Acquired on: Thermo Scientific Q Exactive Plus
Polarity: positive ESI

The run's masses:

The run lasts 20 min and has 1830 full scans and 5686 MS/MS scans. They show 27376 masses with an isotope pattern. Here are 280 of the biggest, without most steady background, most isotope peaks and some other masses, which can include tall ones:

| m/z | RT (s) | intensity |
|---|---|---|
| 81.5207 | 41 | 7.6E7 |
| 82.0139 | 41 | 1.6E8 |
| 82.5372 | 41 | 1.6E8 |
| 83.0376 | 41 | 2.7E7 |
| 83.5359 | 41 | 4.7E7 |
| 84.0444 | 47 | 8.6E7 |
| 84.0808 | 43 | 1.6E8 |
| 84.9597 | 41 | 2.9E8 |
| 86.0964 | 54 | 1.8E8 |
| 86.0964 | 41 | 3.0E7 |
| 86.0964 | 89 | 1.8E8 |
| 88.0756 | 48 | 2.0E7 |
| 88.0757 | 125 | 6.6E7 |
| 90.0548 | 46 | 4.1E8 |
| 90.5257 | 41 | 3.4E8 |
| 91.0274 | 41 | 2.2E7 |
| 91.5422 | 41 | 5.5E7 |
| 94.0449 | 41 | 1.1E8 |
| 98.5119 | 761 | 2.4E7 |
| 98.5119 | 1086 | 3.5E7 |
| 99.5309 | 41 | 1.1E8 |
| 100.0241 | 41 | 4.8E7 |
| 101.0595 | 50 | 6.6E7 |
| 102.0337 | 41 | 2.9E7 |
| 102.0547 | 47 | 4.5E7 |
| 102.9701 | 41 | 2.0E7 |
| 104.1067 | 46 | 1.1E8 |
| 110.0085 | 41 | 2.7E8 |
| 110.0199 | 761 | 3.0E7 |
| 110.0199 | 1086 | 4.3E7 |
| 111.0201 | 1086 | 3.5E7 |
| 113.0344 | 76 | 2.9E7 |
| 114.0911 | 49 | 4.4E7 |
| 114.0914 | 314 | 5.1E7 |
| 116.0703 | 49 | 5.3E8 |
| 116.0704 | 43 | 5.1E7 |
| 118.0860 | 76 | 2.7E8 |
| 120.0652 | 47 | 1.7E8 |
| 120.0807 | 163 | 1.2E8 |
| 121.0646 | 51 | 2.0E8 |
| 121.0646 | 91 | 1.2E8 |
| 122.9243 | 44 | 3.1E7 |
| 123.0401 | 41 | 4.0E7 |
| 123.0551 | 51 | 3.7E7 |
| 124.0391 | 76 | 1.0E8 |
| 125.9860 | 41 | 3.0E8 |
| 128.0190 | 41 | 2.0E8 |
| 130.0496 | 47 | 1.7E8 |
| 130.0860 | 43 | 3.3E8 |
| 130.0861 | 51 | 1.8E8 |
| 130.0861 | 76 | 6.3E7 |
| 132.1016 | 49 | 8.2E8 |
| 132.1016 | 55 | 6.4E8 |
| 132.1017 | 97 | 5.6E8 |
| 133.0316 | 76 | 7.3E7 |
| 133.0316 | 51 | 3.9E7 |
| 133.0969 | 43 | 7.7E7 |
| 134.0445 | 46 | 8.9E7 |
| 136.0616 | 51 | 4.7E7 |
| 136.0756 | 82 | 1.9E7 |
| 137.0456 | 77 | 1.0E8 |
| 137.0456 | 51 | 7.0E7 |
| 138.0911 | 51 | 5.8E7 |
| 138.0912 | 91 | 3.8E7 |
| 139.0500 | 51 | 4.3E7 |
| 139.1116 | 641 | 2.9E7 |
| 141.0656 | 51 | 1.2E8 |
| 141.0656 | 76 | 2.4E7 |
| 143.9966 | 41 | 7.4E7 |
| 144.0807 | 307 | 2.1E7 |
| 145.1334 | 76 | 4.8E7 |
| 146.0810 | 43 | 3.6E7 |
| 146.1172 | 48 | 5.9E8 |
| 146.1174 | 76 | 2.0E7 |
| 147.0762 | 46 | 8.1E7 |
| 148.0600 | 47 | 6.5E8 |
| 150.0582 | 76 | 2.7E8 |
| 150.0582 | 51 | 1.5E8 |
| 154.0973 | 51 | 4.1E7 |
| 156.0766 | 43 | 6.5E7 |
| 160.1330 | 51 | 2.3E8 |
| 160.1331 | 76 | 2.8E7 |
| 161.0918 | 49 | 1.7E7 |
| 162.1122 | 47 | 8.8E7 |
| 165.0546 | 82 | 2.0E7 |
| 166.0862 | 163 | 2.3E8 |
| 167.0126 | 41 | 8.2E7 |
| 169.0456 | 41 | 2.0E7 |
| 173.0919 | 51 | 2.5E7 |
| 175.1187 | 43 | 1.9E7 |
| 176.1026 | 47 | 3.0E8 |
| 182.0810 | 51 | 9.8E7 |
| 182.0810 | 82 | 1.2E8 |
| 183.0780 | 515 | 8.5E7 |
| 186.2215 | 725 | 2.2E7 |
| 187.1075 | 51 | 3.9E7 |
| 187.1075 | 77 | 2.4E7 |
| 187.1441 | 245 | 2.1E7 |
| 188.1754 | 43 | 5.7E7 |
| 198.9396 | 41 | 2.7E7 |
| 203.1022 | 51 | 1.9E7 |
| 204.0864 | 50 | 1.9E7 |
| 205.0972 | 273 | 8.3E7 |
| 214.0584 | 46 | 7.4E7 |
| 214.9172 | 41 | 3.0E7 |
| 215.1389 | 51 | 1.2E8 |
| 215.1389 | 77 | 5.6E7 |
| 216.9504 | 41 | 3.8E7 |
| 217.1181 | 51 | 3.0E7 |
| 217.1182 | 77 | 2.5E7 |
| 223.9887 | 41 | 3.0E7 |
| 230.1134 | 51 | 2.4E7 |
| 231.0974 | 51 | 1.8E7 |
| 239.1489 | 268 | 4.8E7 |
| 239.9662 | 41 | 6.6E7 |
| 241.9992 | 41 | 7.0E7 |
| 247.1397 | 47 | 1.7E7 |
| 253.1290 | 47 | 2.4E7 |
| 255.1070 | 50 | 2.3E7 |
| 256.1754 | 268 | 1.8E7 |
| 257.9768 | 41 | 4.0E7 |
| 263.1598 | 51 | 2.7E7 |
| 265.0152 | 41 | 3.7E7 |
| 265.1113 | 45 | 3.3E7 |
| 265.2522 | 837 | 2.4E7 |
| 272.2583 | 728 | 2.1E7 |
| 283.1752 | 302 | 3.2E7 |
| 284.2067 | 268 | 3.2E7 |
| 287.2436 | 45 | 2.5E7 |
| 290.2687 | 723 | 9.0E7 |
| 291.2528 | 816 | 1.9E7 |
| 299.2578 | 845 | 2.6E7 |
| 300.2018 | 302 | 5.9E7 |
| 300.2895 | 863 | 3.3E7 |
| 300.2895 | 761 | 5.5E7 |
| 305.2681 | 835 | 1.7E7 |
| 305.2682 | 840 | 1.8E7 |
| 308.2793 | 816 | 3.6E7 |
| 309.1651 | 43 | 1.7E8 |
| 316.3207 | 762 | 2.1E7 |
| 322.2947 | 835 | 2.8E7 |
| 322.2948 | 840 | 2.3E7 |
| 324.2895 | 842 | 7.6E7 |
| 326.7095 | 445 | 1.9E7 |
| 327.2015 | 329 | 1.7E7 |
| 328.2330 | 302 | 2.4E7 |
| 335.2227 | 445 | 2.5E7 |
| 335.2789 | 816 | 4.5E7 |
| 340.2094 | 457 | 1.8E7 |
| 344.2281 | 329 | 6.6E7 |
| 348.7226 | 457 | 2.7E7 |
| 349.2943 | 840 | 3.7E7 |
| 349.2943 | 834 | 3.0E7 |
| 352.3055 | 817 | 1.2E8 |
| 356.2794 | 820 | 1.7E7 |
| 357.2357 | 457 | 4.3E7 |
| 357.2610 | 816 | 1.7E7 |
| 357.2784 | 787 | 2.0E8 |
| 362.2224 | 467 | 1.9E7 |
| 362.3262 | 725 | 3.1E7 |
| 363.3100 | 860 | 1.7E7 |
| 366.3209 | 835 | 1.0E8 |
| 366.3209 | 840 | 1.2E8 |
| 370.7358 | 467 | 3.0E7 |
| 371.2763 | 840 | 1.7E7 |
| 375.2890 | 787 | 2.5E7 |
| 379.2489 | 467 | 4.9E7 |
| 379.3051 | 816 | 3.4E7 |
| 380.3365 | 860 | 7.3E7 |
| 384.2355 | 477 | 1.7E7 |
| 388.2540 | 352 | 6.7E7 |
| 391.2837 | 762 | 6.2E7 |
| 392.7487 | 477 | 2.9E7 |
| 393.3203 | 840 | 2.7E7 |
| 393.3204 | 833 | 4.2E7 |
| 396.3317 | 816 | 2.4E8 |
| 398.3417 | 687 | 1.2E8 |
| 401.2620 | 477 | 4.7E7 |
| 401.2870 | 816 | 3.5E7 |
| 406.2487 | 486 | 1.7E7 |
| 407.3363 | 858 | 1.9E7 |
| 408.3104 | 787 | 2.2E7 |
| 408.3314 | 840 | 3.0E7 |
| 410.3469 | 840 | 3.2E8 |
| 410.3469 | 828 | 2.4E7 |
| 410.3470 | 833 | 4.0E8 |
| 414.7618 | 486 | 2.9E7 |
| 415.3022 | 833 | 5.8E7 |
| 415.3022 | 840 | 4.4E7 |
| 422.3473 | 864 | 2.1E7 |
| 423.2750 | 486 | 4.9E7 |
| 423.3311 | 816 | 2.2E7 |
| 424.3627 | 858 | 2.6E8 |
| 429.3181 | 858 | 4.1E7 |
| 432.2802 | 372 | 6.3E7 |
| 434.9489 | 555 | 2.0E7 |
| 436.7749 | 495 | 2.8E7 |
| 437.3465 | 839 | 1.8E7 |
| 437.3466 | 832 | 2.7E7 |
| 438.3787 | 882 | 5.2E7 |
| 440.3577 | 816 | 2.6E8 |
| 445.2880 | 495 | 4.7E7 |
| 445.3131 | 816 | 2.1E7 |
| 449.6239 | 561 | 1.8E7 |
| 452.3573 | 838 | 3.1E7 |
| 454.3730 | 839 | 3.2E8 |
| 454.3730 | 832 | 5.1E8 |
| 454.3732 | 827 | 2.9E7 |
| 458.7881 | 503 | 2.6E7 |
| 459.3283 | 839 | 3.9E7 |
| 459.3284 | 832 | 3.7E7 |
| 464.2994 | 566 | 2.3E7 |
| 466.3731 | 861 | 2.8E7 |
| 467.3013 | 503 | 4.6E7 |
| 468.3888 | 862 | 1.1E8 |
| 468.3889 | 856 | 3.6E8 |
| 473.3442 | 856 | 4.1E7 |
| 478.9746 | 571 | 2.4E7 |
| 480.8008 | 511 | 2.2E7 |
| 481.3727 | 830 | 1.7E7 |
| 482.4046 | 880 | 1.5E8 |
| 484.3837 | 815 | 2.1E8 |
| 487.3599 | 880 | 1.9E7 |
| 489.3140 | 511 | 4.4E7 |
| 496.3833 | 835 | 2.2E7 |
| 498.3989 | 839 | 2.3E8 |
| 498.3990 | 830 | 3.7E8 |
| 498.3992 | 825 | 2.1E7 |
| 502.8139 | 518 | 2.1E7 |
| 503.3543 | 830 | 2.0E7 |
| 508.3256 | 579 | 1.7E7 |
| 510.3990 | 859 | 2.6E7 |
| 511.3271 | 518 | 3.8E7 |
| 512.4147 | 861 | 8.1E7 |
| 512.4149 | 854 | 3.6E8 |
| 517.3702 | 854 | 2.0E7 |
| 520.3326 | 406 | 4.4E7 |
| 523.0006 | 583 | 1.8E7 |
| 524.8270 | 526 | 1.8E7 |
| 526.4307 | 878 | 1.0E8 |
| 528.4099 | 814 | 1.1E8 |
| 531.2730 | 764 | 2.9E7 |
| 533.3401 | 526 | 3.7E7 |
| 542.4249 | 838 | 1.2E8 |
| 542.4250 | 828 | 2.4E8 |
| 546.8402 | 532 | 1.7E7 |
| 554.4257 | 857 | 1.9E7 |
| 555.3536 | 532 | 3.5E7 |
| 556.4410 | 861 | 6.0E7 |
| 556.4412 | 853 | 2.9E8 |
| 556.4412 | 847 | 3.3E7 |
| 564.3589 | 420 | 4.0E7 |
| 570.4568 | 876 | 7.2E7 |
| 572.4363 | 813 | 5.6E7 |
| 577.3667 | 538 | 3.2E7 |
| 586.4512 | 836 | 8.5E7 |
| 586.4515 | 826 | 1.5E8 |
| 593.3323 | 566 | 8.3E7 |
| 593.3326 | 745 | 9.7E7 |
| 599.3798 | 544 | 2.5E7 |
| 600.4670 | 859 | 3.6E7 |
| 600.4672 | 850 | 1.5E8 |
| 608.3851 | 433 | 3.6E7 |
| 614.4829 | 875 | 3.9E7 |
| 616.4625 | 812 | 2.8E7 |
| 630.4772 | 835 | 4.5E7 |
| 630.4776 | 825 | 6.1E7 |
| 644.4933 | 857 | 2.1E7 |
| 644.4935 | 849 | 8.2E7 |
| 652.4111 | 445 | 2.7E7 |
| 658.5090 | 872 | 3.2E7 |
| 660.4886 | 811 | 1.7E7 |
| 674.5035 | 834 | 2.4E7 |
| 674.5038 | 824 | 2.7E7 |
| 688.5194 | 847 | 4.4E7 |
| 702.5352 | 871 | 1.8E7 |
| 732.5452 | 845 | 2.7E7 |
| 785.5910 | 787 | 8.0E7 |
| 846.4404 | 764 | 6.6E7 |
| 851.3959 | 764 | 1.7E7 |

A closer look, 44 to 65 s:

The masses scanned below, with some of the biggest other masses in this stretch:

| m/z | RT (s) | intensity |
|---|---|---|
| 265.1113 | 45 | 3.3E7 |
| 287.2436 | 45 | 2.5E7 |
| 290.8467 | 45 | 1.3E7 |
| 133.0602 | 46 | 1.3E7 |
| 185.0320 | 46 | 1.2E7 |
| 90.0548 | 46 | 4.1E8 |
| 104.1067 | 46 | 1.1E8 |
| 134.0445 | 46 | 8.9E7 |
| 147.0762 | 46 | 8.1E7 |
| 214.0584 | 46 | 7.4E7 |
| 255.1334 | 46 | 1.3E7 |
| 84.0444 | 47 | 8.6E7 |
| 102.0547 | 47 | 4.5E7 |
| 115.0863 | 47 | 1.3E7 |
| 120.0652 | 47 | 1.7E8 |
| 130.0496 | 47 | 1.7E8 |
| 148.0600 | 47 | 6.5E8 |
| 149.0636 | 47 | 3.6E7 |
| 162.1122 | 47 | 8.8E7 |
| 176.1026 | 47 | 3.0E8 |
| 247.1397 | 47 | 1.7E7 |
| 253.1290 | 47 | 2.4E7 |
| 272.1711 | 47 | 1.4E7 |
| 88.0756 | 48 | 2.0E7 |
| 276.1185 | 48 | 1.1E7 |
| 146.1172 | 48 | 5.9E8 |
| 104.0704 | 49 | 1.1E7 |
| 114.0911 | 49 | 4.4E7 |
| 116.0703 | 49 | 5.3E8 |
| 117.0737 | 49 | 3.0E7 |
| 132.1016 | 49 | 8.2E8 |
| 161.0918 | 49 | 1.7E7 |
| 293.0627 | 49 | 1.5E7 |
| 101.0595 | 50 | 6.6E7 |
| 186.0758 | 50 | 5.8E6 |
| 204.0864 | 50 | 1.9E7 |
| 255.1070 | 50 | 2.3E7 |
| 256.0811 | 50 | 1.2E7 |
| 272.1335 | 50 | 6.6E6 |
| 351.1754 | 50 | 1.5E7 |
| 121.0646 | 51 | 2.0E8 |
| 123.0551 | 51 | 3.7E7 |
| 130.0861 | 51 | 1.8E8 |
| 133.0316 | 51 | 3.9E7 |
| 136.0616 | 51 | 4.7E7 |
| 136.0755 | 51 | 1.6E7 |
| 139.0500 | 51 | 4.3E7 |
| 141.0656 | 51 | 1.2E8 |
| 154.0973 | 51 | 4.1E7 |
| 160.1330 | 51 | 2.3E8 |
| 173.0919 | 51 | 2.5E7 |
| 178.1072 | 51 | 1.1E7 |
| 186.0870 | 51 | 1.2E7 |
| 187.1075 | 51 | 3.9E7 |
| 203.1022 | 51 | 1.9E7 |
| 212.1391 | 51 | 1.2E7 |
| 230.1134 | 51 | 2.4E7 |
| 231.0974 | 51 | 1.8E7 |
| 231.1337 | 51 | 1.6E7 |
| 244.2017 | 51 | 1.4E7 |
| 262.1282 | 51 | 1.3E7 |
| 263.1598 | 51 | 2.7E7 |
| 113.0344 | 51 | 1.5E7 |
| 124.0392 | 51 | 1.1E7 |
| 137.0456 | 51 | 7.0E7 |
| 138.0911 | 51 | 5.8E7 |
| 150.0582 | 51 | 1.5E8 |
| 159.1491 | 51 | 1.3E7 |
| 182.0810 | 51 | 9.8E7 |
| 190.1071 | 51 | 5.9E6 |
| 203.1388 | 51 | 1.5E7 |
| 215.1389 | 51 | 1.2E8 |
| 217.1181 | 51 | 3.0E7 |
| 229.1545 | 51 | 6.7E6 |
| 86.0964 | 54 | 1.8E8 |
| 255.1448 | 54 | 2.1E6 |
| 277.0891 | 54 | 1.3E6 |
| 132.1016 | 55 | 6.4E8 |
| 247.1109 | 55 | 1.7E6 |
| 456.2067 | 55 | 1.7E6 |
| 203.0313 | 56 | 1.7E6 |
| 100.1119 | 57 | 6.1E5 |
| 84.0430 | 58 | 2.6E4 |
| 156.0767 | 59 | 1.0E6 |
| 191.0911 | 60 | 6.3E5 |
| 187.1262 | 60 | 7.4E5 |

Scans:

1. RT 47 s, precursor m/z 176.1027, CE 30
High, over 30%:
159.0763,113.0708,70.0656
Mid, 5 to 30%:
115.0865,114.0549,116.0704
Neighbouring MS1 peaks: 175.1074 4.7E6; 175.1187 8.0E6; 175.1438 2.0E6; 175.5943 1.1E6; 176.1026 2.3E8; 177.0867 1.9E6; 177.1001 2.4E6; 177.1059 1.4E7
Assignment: Level 2: Citrulline | C6H13N3O3 | [M+H]+ | NC(=O)NCCCC(N)C(=O)O.
Peak formulas, by exact mass:
  70.0656: C4H8N+
  113.0708: C5H9N2O+ (loss of CH5NO2)
  114.0549: C5H8NO2+ (loss of CH6N2O)
  115.0865: C5H11N2O+ (loss of CH3NO2)
  116.0704: C5H10NO2+ (piece *CCCC(N)C(=O)O)
  159.0763: C6H11N2O3+ (loss of NH3)

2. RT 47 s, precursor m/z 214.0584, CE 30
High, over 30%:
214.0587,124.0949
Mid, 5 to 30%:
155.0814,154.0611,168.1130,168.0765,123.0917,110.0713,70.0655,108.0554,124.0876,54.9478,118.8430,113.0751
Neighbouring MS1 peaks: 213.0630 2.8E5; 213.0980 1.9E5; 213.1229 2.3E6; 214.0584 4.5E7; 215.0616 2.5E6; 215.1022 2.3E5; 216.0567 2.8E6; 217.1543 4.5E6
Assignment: Elutes with scan 1, and together they fit one molecule, C6H13N3O3, as [M+H]+ there and [M+K]+ here. The ion is then C6H13KN3O3+.

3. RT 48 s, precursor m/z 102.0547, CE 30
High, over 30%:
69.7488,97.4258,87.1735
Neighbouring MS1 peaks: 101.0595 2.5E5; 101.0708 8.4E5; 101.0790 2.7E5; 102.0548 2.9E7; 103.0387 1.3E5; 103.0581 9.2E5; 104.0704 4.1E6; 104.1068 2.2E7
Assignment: Ion formula C4H8NO2+; adduct and structure open. Possibly formed in the source. Much of the strong signal is not assigned to this ion.

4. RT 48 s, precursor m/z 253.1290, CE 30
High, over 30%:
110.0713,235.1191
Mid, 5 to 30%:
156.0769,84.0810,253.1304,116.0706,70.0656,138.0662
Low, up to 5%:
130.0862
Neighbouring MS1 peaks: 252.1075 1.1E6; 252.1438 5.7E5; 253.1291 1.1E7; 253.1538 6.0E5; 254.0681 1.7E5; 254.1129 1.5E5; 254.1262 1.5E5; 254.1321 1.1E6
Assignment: [M+H]+ of C11H16N4O3; a weak lead is Histidylproline, NC(Cc1c[nH]cn1)C(=O)N1CCCC1C(=O)O or something close to it. (p = 0.54).
Peak formulas, by exact mass:
  70.0656: C4H8N+
  84.0810: C5H10N+
  110.0713: C5H8N3+
  116.0706: C5H10NO2+
  130.0862: C6H12NO2+
  138.0662: C6H8N3O+
  156.0769: C6H10N3O2+ (loss of C5H7NO)
  235.1191: C11H15N4O2+ (loss of H2O)
  253.1304: C11H17N4O3+ (precursor)

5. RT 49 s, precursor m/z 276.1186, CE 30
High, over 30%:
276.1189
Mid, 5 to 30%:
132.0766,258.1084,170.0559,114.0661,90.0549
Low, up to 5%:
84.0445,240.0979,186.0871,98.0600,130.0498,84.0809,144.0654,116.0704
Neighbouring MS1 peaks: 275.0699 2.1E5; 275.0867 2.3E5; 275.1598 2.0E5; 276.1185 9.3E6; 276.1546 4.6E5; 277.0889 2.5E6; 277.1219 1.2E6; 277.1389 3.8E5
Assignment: Ion formula C10H18N3O6+; adduct and structure open. A better scan would help confirm this. (p = 0.95).
Peak formulas, by exact mass:
  84.0445: C4H6NO+
  84.0809: C5H10N+
  90.0549: C3H8NO2+
  98.0600: C5H8NO+
  114.0661: C4H8N3O+
  116.0704: C5H10NO2+
  130.0498: C5H8NO3+
  132.0766: C4H10N3O2+
  144.0654: C6H10NO3+
  170.0559: C6H8N3O3+
  186.0871: C7H12N3O3+ (loss of C3H6O3)
  240.0979: C10H14N3O4+ (loss of 2 H2O)
  258.1084: C10H16N3O5+ (loss of H2O)
  276.1189: C10H18N3O6+ (precursor)

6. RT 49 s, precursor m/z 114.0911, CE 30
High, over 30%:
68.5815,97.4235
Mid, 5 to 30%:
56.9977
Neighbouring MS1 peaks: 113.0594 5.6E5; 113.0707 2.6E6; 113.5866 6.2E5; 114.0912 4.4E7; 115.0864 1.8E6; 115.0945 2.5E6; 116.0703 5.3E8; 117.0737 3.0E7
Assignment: Ion formula C6H12NO+; adduct and structure open. This ion alone may not settle the call. Much of the strong signal is not assigned to this ion.

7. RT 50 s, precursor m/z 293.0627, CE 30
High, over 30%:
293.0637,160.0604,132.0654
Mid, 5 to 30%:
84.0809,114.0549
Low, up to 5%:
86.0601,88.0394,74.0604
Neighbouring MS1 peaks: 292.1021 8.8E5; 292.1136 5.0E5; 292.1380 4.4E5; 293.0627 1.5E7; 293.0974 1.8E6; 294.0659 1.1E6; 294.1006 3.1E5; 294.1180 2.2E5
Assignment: Ion formula C9H18KO8+; adduct and structure open. This ion alone may not settle the call.

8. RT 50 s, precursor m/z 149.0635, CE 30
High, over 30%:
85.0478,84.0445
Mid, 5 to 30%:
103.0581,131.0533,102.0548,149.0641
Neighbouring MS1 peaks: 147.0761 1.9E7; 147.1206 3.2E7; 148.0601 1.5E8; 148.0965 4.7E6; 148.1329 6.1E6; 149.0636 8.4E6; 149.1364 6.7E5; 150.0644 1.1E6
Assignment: Ion formula C5H10NO4+; adduct and structure open. The selected precursor is its M+1 isotope peak.

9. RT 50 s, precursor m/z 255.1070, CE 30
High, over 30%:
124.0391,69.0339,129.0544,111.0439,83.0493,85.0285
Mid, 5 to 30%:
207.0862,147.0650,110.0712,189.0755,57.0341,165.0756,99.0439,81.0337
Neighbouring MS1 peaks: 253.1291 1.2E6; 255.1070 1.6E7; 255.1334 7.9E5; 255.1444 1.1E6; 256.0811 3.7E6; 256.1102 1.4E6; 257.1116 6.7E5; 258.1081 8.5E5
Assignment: Comes out with scan 7, and the two masses fit one molecule, C9H18O8, as [M+K]+ there and [M+H]+ here. That would make the ion C9H19O8+.
Possible structures for C9H18O8 [M+H]+ (probability):
  0.11 CC(OCC(O)C(O)C(O)C(O)CO)C(=O)O
  0.09 CC(O)C(=O)OCC(O)C(O)C(O)C(O)CO
  0.08 O=C(CCO)OCC(O)C(O)C(O)C(O)CO (in silico)
  0.72 something else
Peak formulas, by exact mass:
  57.0341: C3H5O+
  69.0339: C4H5O+
  81.0337: C5H5O+
  83.0493: C5H7O+
  85.0285: C4H5O2+
  99.0439: C5H7O2+
  111.0439: C6H7O2+
  129.0544: C6H9O3+
  147.0650: C6H11O4+
  165.0756: C6H13O5+ (loss of C3H6O3)
  189.0755: C8H13O5+
  207.0862: C8H15O6+ (loss of CH4O2)

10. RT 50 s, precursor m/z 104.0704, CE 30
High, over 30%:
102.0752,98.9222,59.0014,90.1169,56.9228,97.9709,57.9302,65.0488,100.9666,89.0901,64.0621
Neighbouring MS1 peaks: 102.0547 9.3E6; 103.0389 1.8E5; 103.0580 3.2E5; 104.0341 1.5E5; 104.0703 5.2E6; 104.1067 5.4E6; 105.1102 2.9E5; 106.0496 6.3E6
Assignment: Best ion formula, uncertain: C4H10NO2+. Much of the strong signal is not assigned to this ion. The spectrum may be mixed.

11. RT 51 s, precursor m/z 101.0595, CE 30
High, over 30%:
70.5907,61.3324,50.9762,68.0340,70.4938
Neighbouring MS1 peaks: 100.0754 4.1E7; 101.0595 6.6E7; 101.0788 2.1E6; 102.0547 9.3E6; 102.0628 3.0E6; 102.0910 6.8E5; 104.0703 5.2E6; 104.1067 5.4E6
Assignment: Ion formula C5H9O2+; adduct and structure open. Possibly formed in the source. Much of the strong signal is not assigned to this ion.

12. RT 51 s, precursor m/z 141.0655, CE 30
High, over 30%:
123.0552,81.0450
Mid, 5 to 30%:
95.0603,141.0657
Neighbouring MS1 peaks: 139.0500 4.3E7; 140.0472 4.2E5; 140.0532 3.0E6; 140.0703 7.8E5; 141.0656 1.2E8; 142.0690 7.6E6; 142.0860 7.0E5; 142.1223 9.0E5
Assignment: Tentatively imidazole propionate, O=C(O)CCc1c[nH]cn1 (C6H8N2O2, [M+H]+). (p = 0.53).
Possible structures for C6H8N2O2 [M+H]+ (probability):
  0.53 imidazole propionate, O=C(O)CCc1c[nH]cn1
  0.05 2-(1,2-dihydropyrazin-2-yl)acetic acid, O=C(O)CC1C=NC=CN1
  0.42 something else
Peak formulas, by exact mass:
  81.0450: C4H5N2+ (loss of C2H4O2)
  95.0603: C5H7N2+ (loss of CH2O2)
  123.0552: C6H7N2O+ (loss of H2O)
  141.0657: C6H9N2O2+ (precursor)

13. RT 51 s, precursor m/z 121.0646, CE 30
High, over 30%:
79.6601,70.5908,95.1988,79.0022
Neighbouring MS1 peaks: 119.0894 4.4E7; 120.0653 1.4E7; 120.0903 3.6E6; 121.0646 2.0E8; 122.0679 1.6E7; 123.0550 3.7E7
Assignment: Best ion formula, uncertain: C8H9O+. This ion alone may not settle the call. Much of the strong signal is not assigned to this ion.

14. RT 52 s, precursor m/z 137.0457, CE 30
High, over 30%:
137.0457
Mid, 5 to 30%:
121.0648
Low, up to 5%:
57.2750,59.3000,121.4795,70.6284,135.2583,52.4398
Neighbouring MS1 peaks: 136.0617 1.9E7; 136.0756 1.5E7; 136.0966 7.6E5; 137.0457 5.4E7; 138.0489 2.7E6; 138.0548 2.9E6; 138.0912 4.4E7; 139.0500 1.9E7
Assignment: Best ion formula, uncertain: C5H5N4O+. A better scan would help confirm this.

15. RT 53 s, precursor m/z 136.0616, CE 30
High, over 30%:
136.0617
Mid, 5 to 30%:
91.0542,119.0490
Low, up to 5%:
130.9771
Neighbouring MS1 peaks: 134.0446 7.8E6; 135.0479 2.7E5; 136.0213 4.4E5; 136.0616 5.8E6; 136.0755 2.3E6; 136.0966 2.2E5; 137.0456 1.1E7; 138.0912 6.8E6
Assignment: Best ion formula, uncertain: C5H6N5+.

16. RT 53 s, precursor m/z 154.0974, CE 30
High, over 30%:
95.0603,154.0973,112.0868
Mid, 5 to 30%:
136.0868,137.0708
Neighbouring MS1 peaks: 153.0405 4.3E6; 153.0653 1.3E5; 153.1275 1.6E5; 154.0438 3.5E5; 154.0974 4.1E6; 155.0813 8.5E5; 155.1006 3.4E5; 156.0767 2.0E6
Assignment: [M+H]+ of C7H11N3O, probably N-Acetylhistamine, CC(=O)NCCc1c[nH]cn1. (p = 0.88).
Possible structures for C7H11N3O [M+H]+ (probability):
  0.88 N-Acetylhistamine, CC(=O)NCCc1c[nH]cn1
  0.12 something else
Peak formulas, by exact mass:
  95.0603: C5H7N2+ (piece *CCc1c[nH]cn1)
  112.0868: C5H10N3+ (loss of C2H2O)
  136.0868: C7H10N3+ (loss of H2O)
  137.0708: C7H9N2O+ (loss of NH3)
  154.0973: C7H12N3O+ (precursor)

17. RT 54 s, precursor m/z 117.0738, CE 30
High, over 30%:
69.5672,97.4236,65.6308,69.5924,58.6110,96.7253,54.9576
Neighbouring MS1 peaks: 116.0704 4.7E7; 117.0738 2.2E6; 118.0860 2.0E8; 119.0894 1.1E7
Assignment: Best ion formula, uncertain: C5H10NO2+. The selected precursor is its M+1 isotope peak.

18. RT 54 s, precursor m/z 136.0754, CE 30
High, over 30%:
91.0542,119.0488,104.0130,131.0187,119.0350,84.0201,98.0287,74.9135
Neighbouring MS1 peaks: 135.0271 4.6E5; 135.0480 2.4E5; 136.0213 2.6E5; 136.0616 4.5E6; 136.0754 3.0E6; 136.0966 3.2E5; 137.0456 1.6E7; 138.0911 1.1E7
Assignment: Ion formula C8H10NO+; adduct and structure open. Possibly formed in the source. The spectrum may be mixed.

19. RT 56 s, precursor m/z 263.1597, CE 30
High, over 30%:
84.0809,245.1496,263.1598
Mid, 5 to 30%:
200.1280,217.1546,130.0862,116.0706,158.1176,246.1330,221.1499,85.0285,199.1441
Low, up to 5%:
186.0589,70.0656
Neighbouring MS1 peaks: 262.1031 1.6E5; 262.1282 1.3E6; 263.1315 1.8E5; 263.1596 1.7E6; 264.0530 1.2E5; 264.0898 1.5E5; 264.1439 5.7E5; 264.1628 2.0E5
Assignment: Likely formula C11H22N2O5 ([M+H]+, ion C11H23N2O5+). (p = 0.98).
Peak formulas, by exact mass:
  70.0656: C4H8N+
  84.0809: C5H10N+
  85.0285: C4H5O2+
  116.0706: C5H10NO2+
  130.0862: C6H12NO2+
  158.1176: C8H16NO2+
  199.1441: C10H19N2O2+ (loss of CH2O2 + H2O)
  200.1280: C10H18NO3+ (loss of CH5NO2)
  217.1546: C10H21N2O3+ (loss of CH2O2)
  221.1499: C9H21N2O4+ (loss of C2H2O)
  245.1496: C11H21N2O4+ (loss of H2O)
  246.1330: C11H20NO5+ (loss of NH3)
  263.1598: C11H23N2O5+ (precursor)

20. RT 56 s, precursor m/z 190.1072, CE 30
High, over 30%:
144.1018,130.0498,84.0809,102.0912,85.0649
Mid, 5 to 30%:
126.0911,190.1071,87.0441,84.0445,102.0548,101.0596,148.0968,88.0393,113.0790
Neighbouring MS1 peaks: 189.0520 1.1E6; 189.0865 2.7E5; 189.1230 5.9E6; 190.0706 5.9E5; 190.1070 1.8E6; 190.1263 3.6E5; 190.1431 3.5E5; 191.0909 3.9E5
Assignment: Ion formula C8H16NO4+; adduct and structure open. (p = 1.00).
Peak formulas, by exact mass:
  84.0445: C4H6NO+
  84.0809: C5H10N+
  85.0649: C5H9O+
  87.0441: C4H7O2+
  88.0393: C3H6NO2+
  101.0596: C5H9O2+ (loss of C3H7NO2)
  102.0548: C4H8NO2+ (loss of C4H8O2)
  102.0912: C5H12NO+ (loss of C3H4O3)
  126.0911: C7H12NO+ (loss of CH2O2 + H2O)
  130.0498: C5H8NO3+ (loss of C3H8O)
  144.1018: C7H14NO2+ (loss of CH2O2)
  148.0968: C6H14NO3+ (loss of C2H2O)
  190.1071: C8H16NO4+ (precursor)

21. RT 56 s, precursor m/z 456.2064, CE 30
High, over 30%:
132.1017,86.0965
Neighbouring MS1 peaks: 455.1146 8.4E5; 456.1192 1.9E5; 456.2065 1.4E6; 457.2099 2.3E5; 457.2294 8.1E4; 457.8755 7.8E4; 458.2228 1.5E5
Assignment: Ion formula C18H34NO12+; adduct and structure open. A better scan would help confirm this. (p = 0.95).
Peak formulas, by exact mass:
  86.0965: C5H12N+
  132.1017: C6H14NO2+

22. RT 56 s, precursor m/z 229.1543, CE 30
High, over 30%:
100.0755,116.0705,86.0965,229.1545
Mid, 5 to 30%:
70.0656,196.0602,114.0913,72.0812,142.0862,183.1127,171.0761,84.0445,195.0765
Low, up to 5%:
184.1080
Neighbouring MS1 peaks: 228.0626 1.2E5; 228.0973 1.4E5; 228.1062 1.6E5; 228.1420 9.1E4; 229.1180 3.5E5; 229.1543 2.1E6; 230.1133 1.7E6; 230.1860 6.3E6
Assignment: Likely formula C11H20N2O3 ([M+H]+, ion C11H21N2O3+). (p = 0.96).
Possible structures for C11H20N2O3 [M+H]+ (probability):
  0.08 Leucylproline, CC(C)CC(N)C(=O)N1CCCC1C(=O)O
  0.03 H-Ile-Pro-OH, CCC(C)C(N)C(=O)N1CCCC1C(=O)O
  0.89 something else
Peak formulas, by exact mass:
  70.0656: C4H8N+
  72.0812: C4H10N+
  84.0445: C4H6NO+
  86.0965: C5H12N+
  100.0755: C5H10NO+
  114.0913: C6H12NO+
  116.0705: C5H10NO2+
  142.0862: C7H12NO2+ (loss of C4H9NO)
  171.0761: C7H11N2O3+ (loss of C4H10)
  183.1127: C9H15N2O2+ (loss of C2H6O)
  229.1545: C11H21N2O3+ (precursor)

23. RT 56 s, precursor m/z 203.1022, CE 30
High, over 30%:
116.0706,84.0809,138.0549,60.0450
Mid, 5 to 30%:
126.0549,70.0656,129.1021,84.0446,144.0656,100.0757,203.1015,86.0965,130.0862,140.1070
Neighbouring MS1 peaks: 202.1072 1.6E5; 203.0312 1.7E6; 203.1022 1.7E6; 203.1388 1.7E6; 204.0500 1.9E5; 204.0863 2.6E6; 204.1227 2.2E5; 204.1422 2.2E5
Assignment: [M+H]+ of C8H14N2O4; a weak lead is Ser-Pro, NC(CO)C(=O)N1CCCC1C(=O)O or something close to it. (p = 0.65) The spectrum may be mixed.
Peak formulas, by exact mass:
  60.0450: C2H6NO+
  70.0656: C4H8N+
  84.0446: C4H6NO+
  84.0809: C5H10N+
  86.0965: C5H12N+
  100.0757: C5H10NO+
  116.0706: C5H10NO2+ (loss of C3H5NO2)
  126.0549: C6H8NO2+ (loss of C2H7NO2)
  129.1021: C6H13N2O+ (loss of C2H2O3)
  130.0862: C6H12NO2+ (loss of C2H3NO2)
  138.0549: C7H8NO2+
  144.0656: C6H10NO3+ (loss of C2H5NO)
  203.1015: C8H15N2O4+ (precursor)

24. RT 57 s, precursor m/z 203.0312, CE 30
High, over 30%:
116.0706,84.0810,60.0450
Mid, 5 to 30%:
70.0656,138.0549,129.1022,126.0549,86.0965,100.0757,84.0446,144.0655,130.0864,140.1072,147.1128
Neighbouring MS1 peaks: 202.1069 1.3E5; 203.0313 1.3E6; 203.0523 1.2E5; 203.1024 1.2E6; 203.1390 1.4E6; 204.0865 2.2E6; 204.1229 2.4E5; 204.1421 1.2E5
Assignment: Fragments with one fitting formula: 126.0549 C6H8NO2+, 84.0446 C4H6NO+, 60.0450 C2H6NO+. Possible markers: 84.0446 (glutamate or glutamine fragment). No confident formula. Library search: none. The spectrum may be mixed.

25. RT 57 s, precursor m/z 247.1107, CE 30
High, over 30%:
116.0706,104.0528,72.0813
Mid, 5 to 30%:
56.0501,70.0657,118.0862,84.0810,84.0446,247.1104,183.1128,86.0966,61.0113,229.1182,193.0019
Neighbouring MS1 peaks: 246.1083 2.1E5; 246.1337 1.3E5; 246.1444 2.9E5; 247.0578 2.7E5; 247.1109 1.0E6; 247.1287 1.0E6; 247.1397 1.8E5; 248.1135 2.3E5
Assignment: [M+H]+ of C10H18N2O3S; a weak lead is Methionylproline, CSCCC(N)C(=O)N1CCCC1C(=O)O or something close to it. (p = 0.66) The spectrum may be mixed.
Peak formulas, by exact mass:
  56.0501: C3H6N+
  61.0113: C2H5S+
  70.0657: C4H8N+
  72.0813: C4H10N+
  84.0446: C4H6NO+
  84.0810: C5H10N+
  86.0966: C5H12N+
  104.0528: C4H10NS+
  116.0706: C5H10NO2+
  118.0862: C5H12NO2+
  183.1128: C9H15N2O2+ (loss of CH4OS)
  247.1104: C10H19N2O3S+ (precursor)

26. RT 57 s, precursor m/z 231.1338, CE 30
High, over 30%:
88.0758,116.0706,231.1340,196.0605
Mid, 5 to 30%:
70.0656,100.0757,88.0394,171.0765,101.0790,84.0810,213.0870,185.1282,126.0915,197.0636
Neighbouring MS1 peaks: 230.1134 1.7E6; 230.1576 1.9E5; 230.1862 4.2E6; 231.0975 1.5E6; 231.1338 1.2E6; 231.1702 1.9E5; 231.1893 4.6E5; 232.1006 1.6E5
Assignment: Ion formula C10H19N2O4+; adduct and structure open. This ion alone may not settle the call. (p = 0.97).
Peak formulas, by exact mass:
  70.0656: C4H8N+
  84.0810: C5H10N+
  88.0394: C3H6NO2+
  88.0758: C4H10NO+
  100.0757: C5H10NO+
  116.0706: C5H10NO2+
  126.0915: C7H12NO+
  171.0765: C7H11N2O3+ (loss of C3H8O)
  185.1282: C9H17N2O2+ (loss of CH2O2)
  231.1340: C10H19N2O4+ (precursor)

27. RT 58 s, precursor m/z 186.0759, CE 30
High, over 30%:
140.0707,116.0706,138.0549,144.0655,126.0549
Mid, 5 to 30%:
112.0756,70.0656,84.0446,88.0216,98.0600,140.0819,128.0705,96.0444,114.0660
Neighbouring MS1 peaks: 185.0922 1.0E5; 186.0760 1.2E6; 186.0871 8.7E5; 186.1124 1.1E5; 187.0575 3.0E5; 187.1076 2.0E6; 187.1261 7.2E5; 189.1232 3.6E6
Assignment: Appears at about the same time as scan 23, and the two masses fit one molecule, C8H14N2O4, as [M+H]+ there and [M+H-NH3]+ here. That would make the ion C8H12NO4+.
Peak formulas, by exact mass:
  70.0656: C4H8N+
  84.0446: C4H6NO+
  96.0444: C5H6NO+ (loss of C3H6O3)
  98.0600: C5H8NO+ (loss of C3H4O3)
  112.0756: C6H10NO+ (loss of C2H2O3)
  116.0706: C5H10NO2+ (loss of C3H2O2)
  126.0549: C6H8NO2+ (loss of C2H4O2)
  128.0705: C6H10NO2+ (loss of C2H2O2)
  138.0549: C7H8NO2+ (loss of CH4O2)
  140.0707: C7H10NO2+ (loss of CH2O2)
  144.0655: C6H10NO3+ (loss of C2H2O)

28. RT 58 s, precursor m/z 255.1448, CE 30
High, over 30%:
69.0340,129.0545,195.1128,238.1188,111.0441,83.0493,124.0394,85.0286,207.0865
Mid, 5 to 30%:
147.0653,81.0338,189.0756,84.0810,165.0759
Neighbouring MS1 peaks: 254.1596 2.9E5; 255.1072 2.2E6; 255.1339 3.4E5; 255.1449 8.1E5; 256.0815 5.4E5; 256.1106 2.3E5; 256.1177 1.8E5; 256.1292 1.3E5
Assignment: Ion formula C11H19N4O3+; adduct and structure open. A better scan would help confirm this. (p = 0.92) The spectrum may be mixed.
Possible structures for C11H18N4O3 [M+H]+ (probability):
  0.18 NC(=O)NCCCC1NC(=O)C2CCCN2C1=O (in silico)
  0.82 something else
Peak formulas, by exact mass:
  69.0340: C4H5O+
  81.0338: C5H5O+
  83.0493: C5H7O+
  84.0810: C5H10N+
  85.0286: C4H5O2+
  111.0441: C6H7O2+
  124.0394: C6H6NO2+
  129.0545: C6H9O3+
  195.1128: C10H15N2O2+ (loss of CH4N2O)
  238.1188: C11H16N3O3+ (loss of NH3)

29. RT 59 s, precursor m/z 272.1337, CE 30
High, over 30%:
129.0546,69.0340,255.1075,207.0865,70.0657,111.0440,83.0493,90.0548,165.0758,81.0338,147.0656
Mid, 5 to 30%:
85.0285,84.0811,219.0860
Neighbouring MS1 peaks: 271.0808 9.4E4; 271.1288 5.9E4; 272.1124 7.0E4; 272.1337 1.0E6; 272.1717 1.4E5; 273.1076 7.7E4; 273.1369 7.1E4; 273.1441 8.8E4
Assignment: Appears at about the same time as scan 9, and together they fit one molecule, C9H18O8, as [M+H]+ there and [M+NH4]+ here. So this ion is probably C9H22NO8+.
Peak formulas, by exact mass:
  69.0340: C4H5O+
  81.0338: C5H5O+
  83.0493: C5H7O+
  85.0285: C4H5O2+
  111.0440: C6H7O2+
  129.0546: C6H9O3+
  147.0656: C6H11O4+
  165.0758: C6H13O5+
  207.0865: C8H15O6+
  219.0860: C9H15O6+ (loss of 2 H2O + NH3)
  255.1075: C9H19O8+ (loss of NH3)

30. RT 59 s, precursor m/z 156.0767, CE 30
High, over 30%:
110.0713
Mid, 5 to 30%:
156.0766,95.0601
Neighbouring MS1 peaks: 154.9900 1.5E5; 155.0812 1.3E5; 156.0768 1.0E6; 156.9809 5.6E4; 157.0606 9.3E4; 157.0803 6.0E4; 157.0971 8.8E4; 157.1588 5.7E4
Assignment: [M+H]+ of C6H9N3O2, probably histidine, NC(Cc1c[nH]cn1)C(=O)O. (p = 0.89). Likely class: Carboxylic acids and derivatives.
Possible structures for C6H9N3O2 [M+H]+ (probability):
  0.89 histidine, NC(Cc1c[nH]cn1)C(=O)O
  0.11 something else
Peak formulas, by exact mass:
  95.0601: C5H7N2+ (loss of CH3NO2)
  110.0713: C5H8N3+ histidine immonium
  156.0766: C6H10N3O2+ (precursor)

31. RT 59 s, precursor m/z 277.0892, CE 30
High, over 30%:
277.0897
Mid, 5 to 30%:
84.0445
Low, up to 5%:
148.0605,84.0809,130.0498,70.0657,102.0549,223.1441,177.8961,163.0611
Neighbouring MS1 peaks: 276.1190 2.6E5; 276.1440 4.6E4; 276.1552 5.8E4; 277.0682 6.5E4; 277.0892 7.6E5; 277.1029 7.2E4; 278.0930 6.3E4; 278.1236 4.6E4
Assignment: Fragments with one fitting formula: 148.0605 C5H10NO4+, 130.0498 C5H8NO3+, 102.0549 C4H8NO2+, 84.0809 C5H10N+, 84.0445 C4H6NO+, 70.0657 C4H8N+. Possible markers: 84.0809 (lysine or pipecolate immonium), 84.0445 (glutamate or glutamine fragment), 70.0657 (proline immonium). No confident formula. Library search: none.

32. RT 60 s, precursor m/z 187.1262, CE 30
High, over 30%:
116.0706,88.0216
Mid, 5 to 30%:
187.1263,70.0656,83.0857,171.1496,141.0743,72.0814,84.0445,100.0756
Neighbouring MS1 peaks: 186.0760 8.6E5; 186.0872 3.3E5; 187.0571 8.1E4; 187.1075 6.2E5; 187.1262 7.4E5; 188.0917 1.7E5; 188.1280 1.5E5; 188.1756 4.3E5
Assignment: Best ion formula, uncertain: C9H19N2S+. The spectrum may be mixed.

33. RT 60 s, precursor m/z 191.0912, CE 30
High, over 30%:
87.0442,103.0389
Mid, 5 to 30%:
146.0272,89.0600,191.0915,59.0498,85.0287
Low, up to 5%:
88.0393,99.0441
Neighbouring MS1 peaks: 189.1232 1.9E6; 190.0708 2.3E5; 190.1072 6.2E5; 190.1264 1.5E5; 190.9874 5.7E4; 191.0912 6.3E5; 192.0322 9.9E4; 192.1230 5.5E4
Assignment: Ion formula C8H15O5+; adduct and structure open. (p = 0.99).
Possible structures for C8H14O5 [M+H]+ (probability):
  0.16 2-(1,3-dioxolan-2-ylmethoxymethyl)-1,3-dioxolane, C1COC(COCC2OCCO2)O1
  0.04 2-[2-[2-(2-hydroxyethoxy)ethenoxy]ethenoxy]ethanol, OCCOC=COC=COCCO
  0.80 something else
Peak formulas, by exact mass:
  59.0498: C3H7O+
  85.0287: C4H5O2+
  87.0442: C4H7O2+
  89.0600: C4H9O2+
  99.0441: C5H7O2+ (loss of C3H8O3)
  103.0389: C4H7O3+ (loss of C4H8O2)
  191.0915: C8H15O5+ (precursor)

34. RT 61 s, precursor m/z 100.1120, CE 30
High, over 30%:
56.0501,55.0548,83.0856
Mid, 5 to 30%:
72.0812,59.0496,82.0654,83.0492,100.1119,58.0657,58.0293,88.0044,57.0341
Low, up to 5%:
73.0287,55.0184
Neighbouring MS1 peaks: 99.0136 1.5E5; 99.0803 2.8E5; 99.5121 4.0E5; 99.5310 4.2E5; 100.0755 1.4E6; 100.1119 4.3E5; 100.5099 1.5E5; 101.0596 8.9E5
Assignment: Likely formula C6H13N ([M+H]+, ion C6H14N+). (p = 0.96).
Possible structures for C6H13N [M+H]+ (probability):
  0.43 Cyclohexylamine, NC1CCCCC1
  0.57 something else
Peak formulas, by exact mass:
  55.0548: C4H7+ (loss of C2H7N)
  56.0501: C3H6N+ (loss of C3H8)
  58.0657: C3H8N+ (loss of C3H6)
  72.0812: C4H10N+ (loss of C2H4)
  83.0856: C6H11+ (loss of NH3)
  100.1119: C6H14N+ (precursor)

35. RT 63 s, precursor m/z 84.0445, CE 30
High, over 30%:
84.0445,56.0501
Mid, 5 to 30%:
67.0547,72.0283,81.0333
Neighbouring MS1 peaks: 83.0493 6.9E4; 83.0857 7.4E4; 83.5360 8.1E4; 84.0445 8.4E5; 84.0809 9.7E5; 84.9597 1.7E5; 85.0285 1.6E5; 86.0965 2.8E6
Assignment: Likely formula C4H5NO ([M+H]+, ion C4H6NO+). A better scan would help confirm this. (p = 0.75) The spectrum may be mixed.
Peak formulas, by exact mass:
  56.0501: C3H6N+ (loss of CO)
  84.0445: C4H6NO+ (precursor)

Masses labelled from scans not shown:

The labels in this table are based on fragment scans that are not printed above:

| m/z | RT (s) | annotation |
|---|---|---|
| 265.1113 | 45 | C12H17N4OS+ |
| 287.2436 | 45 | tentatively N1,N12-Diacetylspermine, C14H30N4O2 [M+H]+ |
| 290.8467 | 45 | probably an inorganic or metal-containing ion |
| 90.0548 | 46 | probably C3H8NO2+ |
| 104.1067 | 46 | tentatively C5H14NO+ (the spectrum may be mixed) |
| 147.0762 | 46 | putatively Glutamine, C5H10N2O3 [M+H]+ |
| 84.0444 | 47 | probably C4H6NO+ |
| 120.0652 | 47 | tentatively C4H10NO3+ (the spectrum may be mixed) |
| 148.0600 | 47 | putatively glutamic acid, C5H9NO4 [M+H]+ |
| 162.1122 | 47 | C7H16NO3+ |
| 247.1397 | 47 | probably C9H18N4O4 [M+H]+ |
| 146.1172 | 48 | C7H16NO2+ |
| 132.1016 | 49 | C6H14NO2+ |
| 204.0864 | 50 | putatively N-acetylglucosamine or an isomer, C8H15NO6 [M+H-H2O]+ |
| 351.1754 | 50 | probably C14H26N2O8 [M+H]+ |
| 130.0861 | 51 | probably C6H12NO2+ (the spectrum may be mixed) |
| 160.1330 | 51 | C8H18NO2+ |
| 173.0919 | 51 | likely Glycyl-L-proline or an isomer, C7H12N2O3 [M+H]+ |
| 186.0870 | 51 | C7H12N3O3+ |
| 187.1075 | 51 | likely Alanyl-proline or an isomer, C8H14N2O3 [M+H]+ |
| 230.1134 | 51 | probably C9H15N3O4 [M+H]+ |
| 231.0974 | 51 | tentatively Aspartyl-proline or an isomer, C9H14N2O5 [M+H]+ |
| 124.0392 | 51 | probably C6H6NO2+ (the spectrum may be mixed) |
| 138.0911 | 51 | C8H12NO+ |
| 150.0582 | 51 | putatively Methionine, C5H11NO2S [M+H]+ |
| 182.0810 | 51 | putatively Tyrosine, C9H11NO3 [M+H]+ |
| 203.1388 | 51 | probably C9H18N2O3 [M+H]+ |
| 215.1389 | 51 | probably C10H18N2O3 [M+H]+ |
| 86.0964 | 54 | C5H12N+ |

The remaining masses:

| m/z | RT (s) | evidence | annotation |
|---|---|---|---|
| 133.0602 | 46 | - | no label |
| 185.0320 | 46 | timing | probably [M+K]+ of the molecule that gives 147.0762 (putatively Glutamine) |
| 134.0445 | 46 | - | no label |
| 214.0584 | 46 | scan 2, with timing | probably [M+K]+ of the molecule that gives 176.1026 (putatively Citrulline) |
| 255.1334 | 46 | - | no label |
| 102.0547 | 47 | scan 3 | probably C4H8NO2+ (the spectrum may be mixed) |
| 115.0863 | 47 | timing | probably an in-source fragment of the molecule that gives 176.1026 (putatively Citrulline) |
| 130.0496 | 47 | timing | probably [M+H-NH3]+ of the molecule that gives 147.0762 (putatively Glutamine) |
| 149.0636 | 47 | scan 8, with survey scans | probably an isotope peak of 148.0600 |
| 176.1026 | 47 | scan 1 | putatively Citrulline, C6H13N3O3 [M+H]+ |
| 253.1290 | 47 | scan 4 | tentatively Histidylproline or an isomer, C11H16N4O3 [M+H]+ |
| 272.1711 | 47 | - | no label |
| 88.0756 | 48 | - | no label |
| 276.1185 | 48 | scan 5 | probably C10H18N3O6+ |
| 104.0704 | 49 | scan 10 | tentatively C4H10NO2+ (the spectrum may be mixed) |
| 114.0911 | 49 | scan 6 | probably C6H12NO+ (the spectrum may be mixed) |
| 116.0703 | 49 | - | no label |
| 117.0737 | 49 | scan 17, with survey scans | probably an isotope peak of 116.0703 |
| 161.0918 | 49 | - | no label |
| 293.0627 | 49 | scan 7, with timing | probably [M+K]+ of the molecule that gives 255.1070 (C9H18O8) |
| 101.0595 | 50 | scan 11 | probably C5H9O2+ (the spectrum may be mixed) |
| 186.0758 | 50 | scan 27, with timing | probably [M+H-2H2O]+ of the molecule that gives 204.0864 (putatively N-acetylglucosamine or an isomer) |
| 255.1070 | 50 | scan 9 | probably C9H18O8 [M+H]+ |
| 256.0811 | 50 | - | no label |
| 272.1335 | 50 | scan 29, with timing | probably [M+NH4]+ of the molecule that gives 255.1070 (C9H18O8) |
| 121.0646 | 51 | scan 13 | tentatively C8H9O+ (the spectrum may be mixed) |
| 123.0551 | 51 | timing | probably [M+H-H2O]+ of the molecule that gives 141.0656 (tentatively imidazole propionate) |
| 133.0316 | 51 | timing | probably [M+H-NH3]+ of the molecule that gives 150.0582 (putatively Methionine) |
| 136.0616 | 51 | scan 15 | tentatively C5H6N5+ |
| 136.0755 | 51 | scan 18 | probably C8H10NO+ (the spectrum may be mixed) |
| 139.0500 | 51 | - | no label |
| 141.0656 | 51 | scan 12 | tentatively imidazole propionate, C6H8N2O2 [M+H]+ |
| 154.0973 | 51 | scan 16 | likely N-Acetylhistamine, C7H11N3O [M+H]+ |
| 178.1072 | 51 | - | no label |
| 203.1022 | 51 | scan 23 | tentatively Ser-Pro or an isomer, C8H14N2O4 [M+H]+ (the spectrum may be mixed) |
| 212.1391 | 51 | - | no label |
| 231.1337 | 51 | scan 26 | probably C10H19N2O4+ |
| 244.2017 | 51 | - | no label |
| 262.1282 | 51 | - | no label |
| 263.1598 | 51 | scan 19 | probably C11H22N2O5 [M+H]+ |
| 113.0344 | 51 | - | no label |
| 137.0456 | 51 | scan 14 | tentatively C5H5N4O+ |
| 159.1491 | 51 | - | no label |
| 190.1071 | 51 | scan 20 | C8H16NO4+ |
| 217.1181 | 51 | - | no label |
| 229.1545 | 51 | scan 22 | probably C11H20N2O3 [M+H]+ |
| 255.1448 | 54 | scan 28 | probably C11H19N4O3+ (the spectrum may be mixed) |
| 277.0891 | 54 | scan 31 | no label |
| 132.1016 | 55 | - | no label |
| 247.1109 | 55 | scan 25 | tentatively Methionylproline or an isomer, C10H18N2O3S [M+H]+ (the spectrum may be mixed) |
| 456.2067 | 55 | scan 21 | probably C18H34NO12+ |
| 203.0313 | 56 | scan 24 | no label |
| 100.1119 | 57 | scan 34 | probably C6H13N [M+H]+ |
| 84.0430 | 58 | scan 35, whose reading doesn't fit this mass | no label |
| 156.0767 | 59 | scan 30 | likely histidine, C6H9N3O2 [M+H]+ |
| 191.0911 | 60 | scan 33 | C8H15O5+ |
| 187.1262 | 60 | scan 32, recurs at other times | tentatively C9H19N2S+ (the spectrum may be mixed) (perhaps background, or a peak's tail) |

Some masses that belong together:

- At 46 s, 3 masses probably come from one molecule, putatively Glutamine (C5H10N2O3): 147.0762 [M+H]+, 185.0320 [M+K]+ and 130.0496 [M+H-NH3]+.
- At 47 s, 3 masses probably come from one molecule, putatively Citrulline (C6H13N3O3): 176.1026 [M+H]+, 214.0584 [M+K]+ and 115.0863 fragment.
- At 50 s, 2 masses probably come from one molecule, putatively N-acetylglucosamine or an isomer (C8H15NO6): 204.0864 [M+H-H2O]+ and 186.0758 [M+H-2H2O]+.
- At 50 s, 3 masses probably come from one molecule, C9H18O8: 255.1070 [M+H]+, 272.1335 [M+NH4]+ and 293.0627 [M+K]+.
- At 51 s, 2 masses probably come from one molecule, tentatively imidazole propionate (C6H8N2O2): 141.0656 [M+H]+ and 123.0551 [M+H-H2O]+.
- At 51 s, 2 masses probably come from one molecule, putatively Methionine (C5H11NO2S): 150.0582 [M+H]+ and 133.0316 [M+H-NH3]+.